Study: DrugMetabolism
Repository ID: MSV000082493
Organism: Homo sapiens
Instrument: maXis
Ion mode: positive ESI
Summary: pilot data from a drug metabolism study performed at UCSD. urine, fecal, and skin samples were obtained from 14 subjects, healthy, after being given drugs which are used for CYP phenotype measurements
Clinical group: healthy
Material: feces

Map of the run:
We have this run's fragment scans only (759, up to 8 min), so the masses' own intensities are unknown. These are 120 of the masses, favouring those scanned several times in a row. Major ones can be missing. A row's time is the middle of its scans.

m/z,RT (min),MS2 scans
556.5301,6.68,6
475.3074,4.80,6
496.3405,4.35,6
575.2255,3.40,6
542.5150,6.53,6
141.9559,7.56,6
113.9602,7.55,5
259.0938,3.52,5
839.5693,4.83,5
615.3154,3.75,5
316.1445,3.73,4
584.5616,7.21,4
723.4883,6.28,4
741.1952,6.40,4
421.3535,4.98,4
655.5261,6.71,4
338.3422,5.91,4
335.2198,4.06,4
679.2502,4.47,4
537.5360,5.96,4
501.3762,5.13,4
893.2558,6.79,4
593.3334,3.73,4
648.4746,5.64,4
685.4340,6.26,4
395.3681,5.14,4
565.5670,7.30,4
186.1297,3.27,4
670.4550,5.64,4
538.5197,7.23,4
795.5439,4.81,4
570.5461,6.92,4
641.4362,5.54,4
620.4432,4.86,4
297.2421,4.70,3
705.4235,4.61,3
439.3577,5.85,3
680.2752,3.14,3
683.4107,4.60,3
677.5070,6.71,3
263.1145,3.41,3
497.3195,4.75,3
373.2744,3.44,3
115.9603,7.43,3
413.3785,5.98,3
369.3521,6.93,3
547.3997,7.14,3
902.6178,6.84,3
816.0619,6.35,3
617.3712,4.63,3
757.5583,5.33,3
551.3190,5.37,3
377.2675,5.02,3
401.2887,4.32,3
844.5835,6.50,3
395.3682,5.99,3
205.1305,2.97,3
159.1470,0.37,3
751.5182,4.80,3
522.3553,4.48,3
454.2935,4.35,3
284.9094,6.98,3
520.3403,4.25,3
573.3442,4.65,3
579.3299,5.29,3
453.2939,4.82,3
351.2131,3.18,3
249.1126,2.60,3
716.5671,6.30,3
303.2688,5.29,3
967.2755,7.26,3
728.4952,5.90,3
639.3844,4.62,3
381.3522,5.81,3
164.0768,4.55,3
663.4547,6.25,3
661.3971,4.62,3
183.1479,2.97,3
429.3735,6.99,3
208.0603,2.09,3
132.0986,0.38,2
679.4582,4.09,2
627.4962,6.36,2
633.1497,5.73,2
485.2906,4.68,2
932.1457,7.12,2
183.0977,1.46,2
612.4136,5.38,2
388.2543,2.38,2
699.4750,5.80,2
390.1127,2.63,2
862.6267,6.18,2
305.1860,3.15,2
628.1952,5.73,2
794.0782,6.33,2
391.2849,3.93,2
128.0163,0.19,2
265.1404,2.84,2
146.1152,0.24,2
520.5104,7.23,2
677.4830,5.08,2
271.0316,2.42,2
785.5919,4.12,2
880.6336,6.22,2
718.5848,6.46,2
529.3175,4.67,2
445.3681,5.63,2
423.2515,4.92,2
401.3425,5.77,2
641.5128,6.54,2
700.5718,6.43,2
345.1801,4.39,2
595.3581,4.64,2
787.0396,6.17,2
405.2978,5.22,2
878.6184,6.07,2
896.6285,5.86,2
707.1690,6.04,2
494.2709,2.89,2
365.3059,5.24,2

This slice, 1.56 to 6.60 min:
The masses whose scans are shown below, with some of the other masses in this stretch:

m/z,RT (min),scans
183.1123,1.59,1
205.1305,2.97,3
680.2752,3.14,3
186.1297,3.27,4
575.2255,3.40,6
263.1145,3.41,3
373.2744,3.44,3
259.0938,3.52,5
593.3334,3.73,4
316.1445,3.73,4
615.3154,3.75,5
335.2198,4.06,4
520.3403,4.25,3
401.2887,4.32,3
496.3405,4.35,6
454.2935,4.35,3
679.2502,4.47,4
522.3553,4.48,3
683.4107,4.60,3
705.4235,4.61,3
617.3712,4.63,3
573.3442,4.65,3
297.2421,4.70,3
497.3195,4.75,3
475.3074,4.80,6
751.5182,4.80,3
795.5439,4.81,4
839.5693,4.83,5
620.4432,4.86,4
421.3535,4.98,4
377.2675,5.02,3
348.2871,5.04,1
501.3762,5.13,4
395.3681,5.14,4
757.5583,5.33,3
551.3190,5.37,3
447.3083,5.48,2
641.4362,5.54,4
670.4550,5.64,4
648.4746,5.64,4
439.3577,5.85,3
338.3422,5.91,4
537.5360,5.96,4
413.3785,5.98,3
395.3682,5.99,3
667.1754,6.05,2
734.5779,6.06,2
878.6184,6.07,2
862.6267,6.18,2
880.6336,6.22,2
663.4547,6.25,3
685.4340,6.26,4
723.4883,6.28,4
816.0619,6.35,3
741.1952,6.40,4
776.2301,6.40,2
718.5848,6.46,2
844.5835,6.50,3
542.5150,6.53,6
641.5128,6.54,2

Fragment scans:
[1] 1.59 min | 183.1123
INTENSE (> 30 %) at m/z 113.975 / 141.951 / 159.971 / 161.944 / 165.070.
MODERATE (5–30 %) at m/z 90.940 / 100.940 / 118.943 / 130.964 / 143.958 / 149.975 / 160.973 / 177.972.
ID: Tentative composition C9H15N2O2+. May be an in-source fragment.

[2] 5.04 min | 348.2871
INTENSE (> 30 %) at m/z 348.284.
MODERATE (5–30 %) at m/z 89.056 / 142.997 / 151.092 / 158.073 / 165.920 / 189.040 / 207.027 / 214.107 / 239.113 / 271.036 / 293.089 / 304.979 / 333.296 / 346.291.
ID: Ion formula C20H39NNaO2+; adduct and structure open. Another ion of the same compound would help confirm this.

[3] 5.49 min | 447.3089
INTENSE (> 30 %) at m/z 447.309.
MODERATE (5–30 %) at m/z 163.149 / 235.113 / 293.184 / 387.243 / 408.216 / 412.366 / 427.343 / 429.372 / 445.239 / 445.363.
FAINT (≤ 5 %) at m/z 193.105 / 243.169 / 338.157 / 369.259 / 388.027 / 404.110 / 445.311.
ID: Losses from the precursor: C6H6 to 369.259.

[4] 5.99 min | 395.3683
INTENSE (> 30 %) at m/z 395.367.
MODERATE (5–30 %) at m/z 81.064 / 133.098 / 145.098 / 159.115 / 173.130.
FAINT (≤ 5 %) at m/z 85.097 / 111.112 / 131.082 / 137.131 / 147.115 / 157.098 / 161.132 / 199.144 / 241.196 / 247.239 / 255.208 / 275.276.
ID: Tentative composition C29H47+. This scan alone may not settle the call.

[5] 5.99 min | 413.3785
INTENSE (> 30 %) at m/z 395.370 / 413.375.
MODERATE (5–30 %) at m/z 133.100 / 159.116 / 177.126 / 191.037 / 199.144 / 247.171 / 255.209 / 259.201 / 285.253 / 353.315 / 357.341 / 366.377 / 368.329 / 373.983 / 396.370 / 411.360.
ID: Tentative composition C29H49O+.

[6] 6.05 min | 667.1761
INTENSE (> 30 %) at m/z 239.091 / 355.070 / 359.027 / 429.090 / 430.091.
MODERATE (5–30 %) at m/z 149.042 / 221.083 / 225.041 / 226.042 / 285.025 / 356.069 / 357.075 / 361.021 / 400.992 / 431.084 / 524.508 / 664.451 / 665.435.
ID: Likely siloxane background ion. This scan alone may not settle the call.

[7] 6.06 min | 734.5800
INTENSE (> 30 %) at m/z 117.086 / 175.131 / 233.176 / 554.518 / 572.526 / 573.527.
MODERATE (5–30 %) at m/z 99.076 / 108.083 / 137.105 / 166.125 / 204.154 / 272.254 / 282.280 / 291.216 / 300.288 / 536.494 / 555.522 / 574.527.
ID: Ion C40H80NO10+, likely [M+H]+ of C40H79NO10; structure open.
Peak formulas, by exact mass: 175.131: C9H19O3+; 233.176: C12H25O4+; 282.280: C18H36NO+; 291.216: C15H31O5+; 300.288: C18H38NO2+; 572.526: C34H70NO5+

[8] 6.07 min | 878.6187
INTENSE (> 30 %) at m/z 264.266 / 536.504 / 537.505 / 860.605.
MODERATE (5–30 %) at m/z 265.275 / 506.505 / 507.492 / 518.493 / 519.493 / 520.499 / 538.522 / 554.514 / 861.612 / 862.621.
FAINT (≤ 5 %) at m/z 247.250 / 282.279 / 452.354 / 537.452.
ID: A weak lead: Hex2Cer 34:1;O3, C46H87NO14, [M+H]+.
Peak formulas, by exact mass: 264.266: C18H34N+; 282.279: C18H36NO+; 518.493: C34H64NO2+; 536.504: C34H66NO3+; 537.452: C33H61O5+; 538.522: C34H68NO3+; 554.514: C34H68NO4+; 860.605: C46H86NO13+

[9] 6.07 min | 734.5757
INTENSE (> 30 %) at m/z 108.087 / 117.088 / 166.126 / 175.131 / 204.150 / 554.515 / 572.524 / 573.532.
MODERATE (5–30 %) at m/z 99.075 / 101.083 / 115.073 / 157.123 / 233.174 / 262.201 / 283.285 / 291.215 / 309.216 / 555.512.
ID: Ion C40H80NO10+, likely [M+H]+ of C40H79NO10; structure open.
Peak formulas, by exact mass: 157.123: C9H17O2+; 175.131: C9H19O3+; 233.174: C12H25O4+; 262.201: C13H28NO4+; 291.215: C15H31O5+; 554.515: C34H68NO4+; 555.512: C38H67O2+; 572.524: C34H70NO5+

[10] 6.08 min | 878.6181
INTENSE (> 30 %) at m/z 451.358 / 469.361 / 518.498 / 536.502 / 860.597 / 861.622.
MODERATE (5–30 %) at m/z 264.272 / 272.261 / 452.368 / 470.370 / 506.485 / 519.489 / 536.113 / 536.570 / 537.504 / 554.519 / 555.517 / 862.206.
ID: A weak lead: Hex2Cer 34:1;O3, C46H87NO14, [M+H]+. This scan alone may not settle the call.
Peak formulas, by exact mass: 452.368: C27H50NO4+; 469.361: C31H49O3+; 536.502: C34H66NO3+; 536.570: C36H74NO+; 860.597: C46H86NO13+

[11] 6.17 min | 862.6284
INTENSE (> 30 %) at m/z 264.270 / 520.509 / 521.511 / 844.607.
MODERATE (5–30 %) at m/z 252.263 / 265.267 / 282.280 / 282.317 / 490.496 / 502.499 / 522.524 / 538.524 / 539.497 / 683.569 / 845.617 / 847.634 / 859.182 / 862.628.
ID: A weak lead: Hex2Cer 34:1;O2, C46H87NO13, [M+H]+.
Peak formulas, by exact mass: 282.280: C18H36NO+; 282.317: C19H40N+; 490.496: C33H64NO+; 502.499: C34H64NO+; 520.509: C34H66NO2+; 522.524: C34H68NO2+; 539.497: C34H67O4+; 844.607: C46H86NO12+; 862.628: precursor

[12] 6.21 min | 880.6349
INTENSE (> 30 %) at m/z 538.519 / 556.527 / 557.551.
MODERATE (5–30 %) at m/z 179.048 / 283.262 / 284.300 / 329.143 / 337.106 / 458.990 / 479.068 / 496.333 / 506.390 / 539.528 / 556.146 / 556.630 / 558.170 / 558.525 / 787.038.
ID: Tentative composition C46H90NO14+. Another ion of the same compound would help confirm this.
Peak formulas, by exact mass: 179.048: C13H7O+; 283.262: C18H35O2+; 329.143: C12H25O10+; 337.106: C20H17O5+; 538.519: C34H68NO3+; 556.527: C34H70NO4+; 557.551: C35H73O4+

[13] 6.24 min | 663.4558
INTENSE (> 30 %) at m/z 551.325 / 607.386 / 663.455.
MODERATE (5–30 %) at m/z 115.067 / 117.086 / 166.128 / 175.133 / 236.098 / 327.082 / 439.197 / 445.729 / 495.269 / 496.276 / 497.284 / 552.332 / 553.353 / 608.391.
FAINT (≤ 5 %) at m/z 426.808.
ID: Ion C42H64O4P+, likely [M+H]+ of C42H63O4P; structure open. Class: Organic phosphoric acids and derivatives.
Peak formulas, by exact mass: 439.197: C26H32O4P+; 497.284: C30H42O4P+; 551.325: C34H48O4P+; 607.386: C38H56O4P+; 663.455: precursor
Possible structures for C42H63O4P [M+H]+ (probability): Tris(2,4-di-tert-butylphenyl)phosphate, CC(C)(C)c1ccc(OP(=O)(Oc2ccc(C(C)(C)C)cc2C(C)(C)C)Oc2ccc(C(C)(C)C)cc2C(C)(C)C)c(C(C)(C)C)c1 45%; tris(2,6-ditert-butylphenyl) phosphate, CC(C)(C)c1cccc(C(C)(C)C)c1OP(=O)(Oc1c(C(C)(C)C)cccc1C(C)(C)C)Oc1c(C(C)(C)C)cccc1C(C)(C)C 5%; other 50%

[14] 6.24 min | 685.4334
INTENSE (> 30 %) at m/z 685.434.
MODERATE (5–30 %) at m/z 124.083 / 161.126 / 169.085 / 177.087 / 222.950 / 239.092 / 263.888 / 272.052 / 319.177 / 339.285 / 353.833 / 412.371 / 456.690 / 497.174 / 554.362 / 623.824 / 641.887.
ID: Comes out with scan 13, and together they fit one molecule, C42H63O4P, as [M+H]+ there and [M+Na]+ here. So this ion is probably C42H63NaO4P+.

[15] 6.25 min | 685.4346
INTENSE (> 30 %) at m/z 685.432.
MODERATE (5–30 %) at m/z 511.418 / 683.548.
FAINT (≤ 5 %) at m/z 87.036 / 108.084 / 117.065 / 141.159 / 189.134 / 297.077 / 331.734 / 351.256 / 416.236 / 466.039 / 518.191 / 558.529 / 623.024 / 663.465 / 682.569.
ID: Elutes with scan 13, and together they fit one molecule, C42H63O4P, as [M+H]+ there and [M+Na]+ here. The ion is then C42H63NaO4P+.

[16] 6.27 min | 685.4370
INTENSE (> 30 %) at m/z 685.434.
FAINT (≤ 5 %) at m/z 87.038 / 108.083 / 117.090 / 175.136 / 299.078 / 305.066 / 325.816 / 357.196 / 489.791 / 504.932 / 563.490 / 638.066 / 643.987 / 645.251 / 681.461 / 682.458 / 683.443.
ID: Comes out with scan 13, and the two masses fit one molecule, C42H63O4P, as [M+H]+ there and [M+Na]+ here. So this ion is probably C42H63NaO4P+.

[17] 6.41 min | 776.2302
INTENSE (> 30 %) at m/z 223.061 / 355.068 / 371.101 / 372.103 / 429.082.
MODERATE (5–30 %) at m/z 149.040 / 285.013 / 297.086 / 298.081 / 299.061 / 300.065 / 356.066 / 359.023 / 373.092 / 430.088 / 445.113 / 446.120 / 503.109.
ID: Likely siloxane background ion. This scan alone may not settle the call.

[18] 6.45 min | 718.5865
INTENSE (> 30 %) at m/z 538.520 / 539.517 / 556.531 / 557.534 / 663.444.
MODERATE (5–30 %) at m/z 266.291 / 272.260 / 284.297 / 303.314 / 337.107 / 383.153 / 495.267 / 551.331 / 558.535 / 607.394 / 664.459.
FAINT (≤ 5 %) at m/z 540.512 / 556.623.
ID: Probably HexCer 34:0;O3, C40H79NO9, as [M+H]+. This scan alone may not settle the call.
Peak formulas, by exact mass: 538.520: C34H68NO3+; 539.517: C38H67O+; 540.512: C37H66NO+; 556.531: C34H70NO4+

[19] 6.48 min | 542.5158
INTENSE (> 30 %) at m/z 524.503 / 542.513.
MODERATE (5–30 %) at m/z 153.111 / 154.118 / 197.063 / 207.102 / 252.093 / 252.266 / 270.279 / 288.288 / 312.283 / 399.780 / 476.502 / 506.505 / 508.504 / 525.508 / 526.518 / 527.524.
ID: Tentative composition C33H68NO4+.
Peak formulas, by exact mass: 252.266: C17H34N+; 270.279: C17H36NO+; 288.288: C17H38NO2+; 524.503: C33H66NO3+; 542.513: precursor

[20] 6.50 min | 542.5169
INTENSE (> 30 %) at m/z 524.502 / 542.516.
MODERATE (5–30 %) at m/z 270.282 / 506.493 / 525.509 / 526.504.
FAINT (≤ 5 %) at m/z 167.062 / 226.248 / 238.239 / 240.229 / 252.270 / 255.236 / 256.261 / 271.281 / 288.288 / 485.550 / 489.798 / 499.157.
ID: Tentative composition C33H68NO4+.
Peak formulas, by exact mass: 240.229: C15H30NO+; 252.270: C17H34N+; 256.261: C16H34NO+; 288.288: C17H38NO2+; 506.493: C33H64NO2+; 524.502: C33H66NO3+; 542.516: precursor

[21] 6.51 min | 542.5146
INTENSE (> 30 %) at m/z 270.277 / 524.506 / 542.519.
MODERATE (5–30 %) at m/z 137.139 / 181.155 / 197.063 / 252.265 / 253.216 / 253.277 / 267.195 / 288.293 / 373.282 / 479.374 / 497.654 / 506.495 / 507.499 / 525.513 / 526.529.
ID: Losses from the precursor: H2O to 524.506, 2 H2O to 506.495. Candidate ion formulas, none certain: C33H68NO4+ 0.90. Top candidate: [M+H]+ of C33H67NO4. Assuming C33H68NO4+: assigned product ions: 524.506 C33H66NO3+, 506.495 C33H64NO2+, 270.277 C17H36NO+, 267.195 C16H27O3+, 253.216 C16H29O2+, 252.265 C17H34N+.

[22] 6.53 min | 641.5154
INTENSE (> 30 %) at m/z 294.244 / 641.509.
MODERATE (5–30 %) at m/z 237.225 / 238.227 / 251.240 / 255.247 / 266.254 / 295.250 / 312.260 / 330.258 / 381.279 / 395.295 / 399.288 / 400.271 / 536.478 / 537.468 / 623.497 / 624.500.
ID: Ion C36H69N2O7+, likely [M+H]+ of C36H68N2O7; structure open. Class: Carboxylic acids and derivatives. This scan alone may not settle the call.
Peak formulas, by exact mass: 294.244: C18H32NO2+; 381.279: C19H41O7+; 395.295: C20H43O7+; 399.288: C21H39N2O5+; 400.271: C21H38NO6+; 623.497: C36H67N2O6+; 641.509: precursor
Possible structures for C36H68N2O7 [M+H]+ (probability): Topostin D (D640), CCCCCCCCCCCCCC(CC(=O)NCC(=O)NC(CO)C(=O)O)OC(=O)CCCCCCCCCCCC(C)C 13%; CC(C)CCCCCCCCCCCC(=O)OC(CCCCCCCCCCC(C)C)CC(=O)NCC(=O)NC(CO)C(=O)O 12%; NAGlySer 15:0/16:0, CCCCCCCCCCCCCCC(=O)OC(CCCCCCCC)CCCCCCC(=O)NCC(=O)NC(CO)C(=O)O 4%; other 71%

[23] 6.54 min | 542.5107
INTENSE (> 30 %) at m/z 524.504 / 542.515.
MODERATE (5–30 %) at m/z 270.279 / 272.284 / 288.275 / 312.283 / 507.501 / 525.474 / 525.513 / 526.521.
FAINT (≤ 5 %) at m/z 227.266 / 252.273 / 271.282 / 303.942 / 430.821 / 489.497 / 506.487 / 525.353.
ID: Tentative composition C33H68NO4+.
Peak formulas, by exact mass: 270.279: C17H36NO+; 506.487: C33H64NO2+; 524.504: C33H66NO3+; 542.515: precursor

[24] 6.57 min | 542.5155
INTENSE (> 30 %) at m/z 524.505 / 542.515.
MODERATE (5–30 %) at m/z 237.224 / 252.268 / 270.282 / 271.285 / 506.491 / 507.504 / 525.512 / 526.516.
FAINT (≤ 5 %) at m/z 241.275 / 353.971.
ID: Tentative composition C33H68NO4+.
Peak formulas, by exact mass: 252.268: C17H34N+; 506.491: C33H64NO2+; 524.505: C33H66NO3+

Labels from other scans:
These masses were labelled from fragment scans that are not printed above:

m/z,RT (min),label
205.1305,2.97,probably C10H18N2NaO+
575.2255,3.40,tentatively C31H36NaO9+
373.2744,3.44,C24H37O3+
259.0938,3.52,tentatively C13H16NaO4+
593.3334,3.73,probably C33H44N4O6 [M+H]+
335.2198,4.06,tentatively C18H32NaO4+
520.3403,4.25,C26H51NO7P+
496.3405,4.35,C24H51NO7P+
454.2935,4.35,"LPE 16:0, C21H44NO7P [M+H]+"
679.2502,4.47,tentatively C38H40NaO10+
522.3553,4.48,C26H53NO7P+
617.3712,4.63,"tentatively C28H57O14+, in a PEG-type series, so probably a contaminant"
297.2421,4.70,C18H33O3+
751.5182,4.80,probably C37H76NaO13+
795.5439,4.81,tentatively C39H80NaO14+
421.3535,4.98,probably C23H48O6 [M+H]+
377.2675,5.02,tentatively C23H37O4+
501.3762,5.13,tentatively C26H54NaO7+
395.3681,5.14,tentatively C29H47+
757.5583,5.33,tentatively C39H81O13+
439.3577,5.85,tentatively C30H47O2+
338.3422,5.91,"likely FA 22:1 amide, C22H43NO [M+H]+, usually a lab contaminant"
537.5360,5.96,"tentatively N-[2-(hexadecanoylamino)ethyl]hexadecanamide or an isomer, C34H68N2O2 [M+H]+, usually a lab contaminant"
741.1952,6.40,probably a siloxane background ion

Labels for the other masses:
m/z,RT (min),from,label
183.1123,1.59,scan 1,tentatively C9H15N2O2+
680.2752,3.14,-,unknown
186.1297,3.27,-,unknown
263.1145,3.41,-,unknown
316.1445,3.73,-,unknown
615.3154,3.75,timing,probably [M+Na]+ of the molecule that gives 593.3334 (C33H44N4O6)
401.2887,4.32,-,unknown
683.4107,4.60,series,"likely a PEG-type polymer or detergent, in a series 44.026 Da apart in neutral mass"
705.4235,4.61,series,"likely a PEG-type polymer or detergent, in a series 44.026 Da apart in neutral mass"
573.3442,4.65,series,"likely a PEG-type polymer or detergent, in a series 44.026 Da apart in neutral mass"
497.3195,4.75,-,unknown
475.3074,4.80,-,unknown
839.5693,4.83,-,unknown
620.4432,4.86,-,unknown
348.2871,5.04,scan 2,probably C20H39NNaO2+
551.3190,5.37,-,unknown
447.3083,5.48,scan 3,unknown
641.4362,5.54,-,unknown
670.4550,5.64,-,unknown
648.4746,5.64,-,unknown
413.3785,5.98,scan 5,tentatively C29H49O+
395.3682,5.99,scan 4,tentatively C29H47+
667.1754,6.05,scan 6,probably a siloxane background ion
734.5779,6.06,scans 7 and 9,probably C40H79NO10 [M+H]+
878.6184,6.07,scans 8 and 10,"tentatively Hex2Cer 34:1;O3, C46H87NO14 [M+H]+"
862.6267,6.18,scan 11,"tentatively Hex2Cer 34:1;O2, C46H87NO13 [M+H]+"
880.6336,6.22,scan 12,tentatively C46H90NO14+
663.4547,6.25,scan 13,probably C42H63O4P [M+H]+
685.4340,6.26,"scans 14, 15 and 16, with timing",probably [M+Na]+ of the molecule that gives 663.4547 (C42H63O4P)
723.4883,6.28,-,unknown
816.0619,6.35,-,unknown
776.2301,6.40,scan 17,probably a siloxane background ion
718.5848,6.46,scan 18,"likely HexCer 34:0;O3, C40H79NO9 [M+H]+"
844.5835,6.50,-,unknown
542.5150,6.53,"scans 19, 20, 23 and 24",tentatively C33H68NO4+
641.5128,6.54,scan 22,probably C36H68N2O7 [M+H]+

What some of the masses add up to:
- At 3.73 min, 2 masses probably come from one molecule, C33H44N4O6: 593.3334 [M+H]+ and 615.3154 [M+Na]+.
- At 6.25 min, 2 masses probably come from one molecule, C42H63O4P: 663.4547 [M+H]+ and 685.4340 [M+Na]+.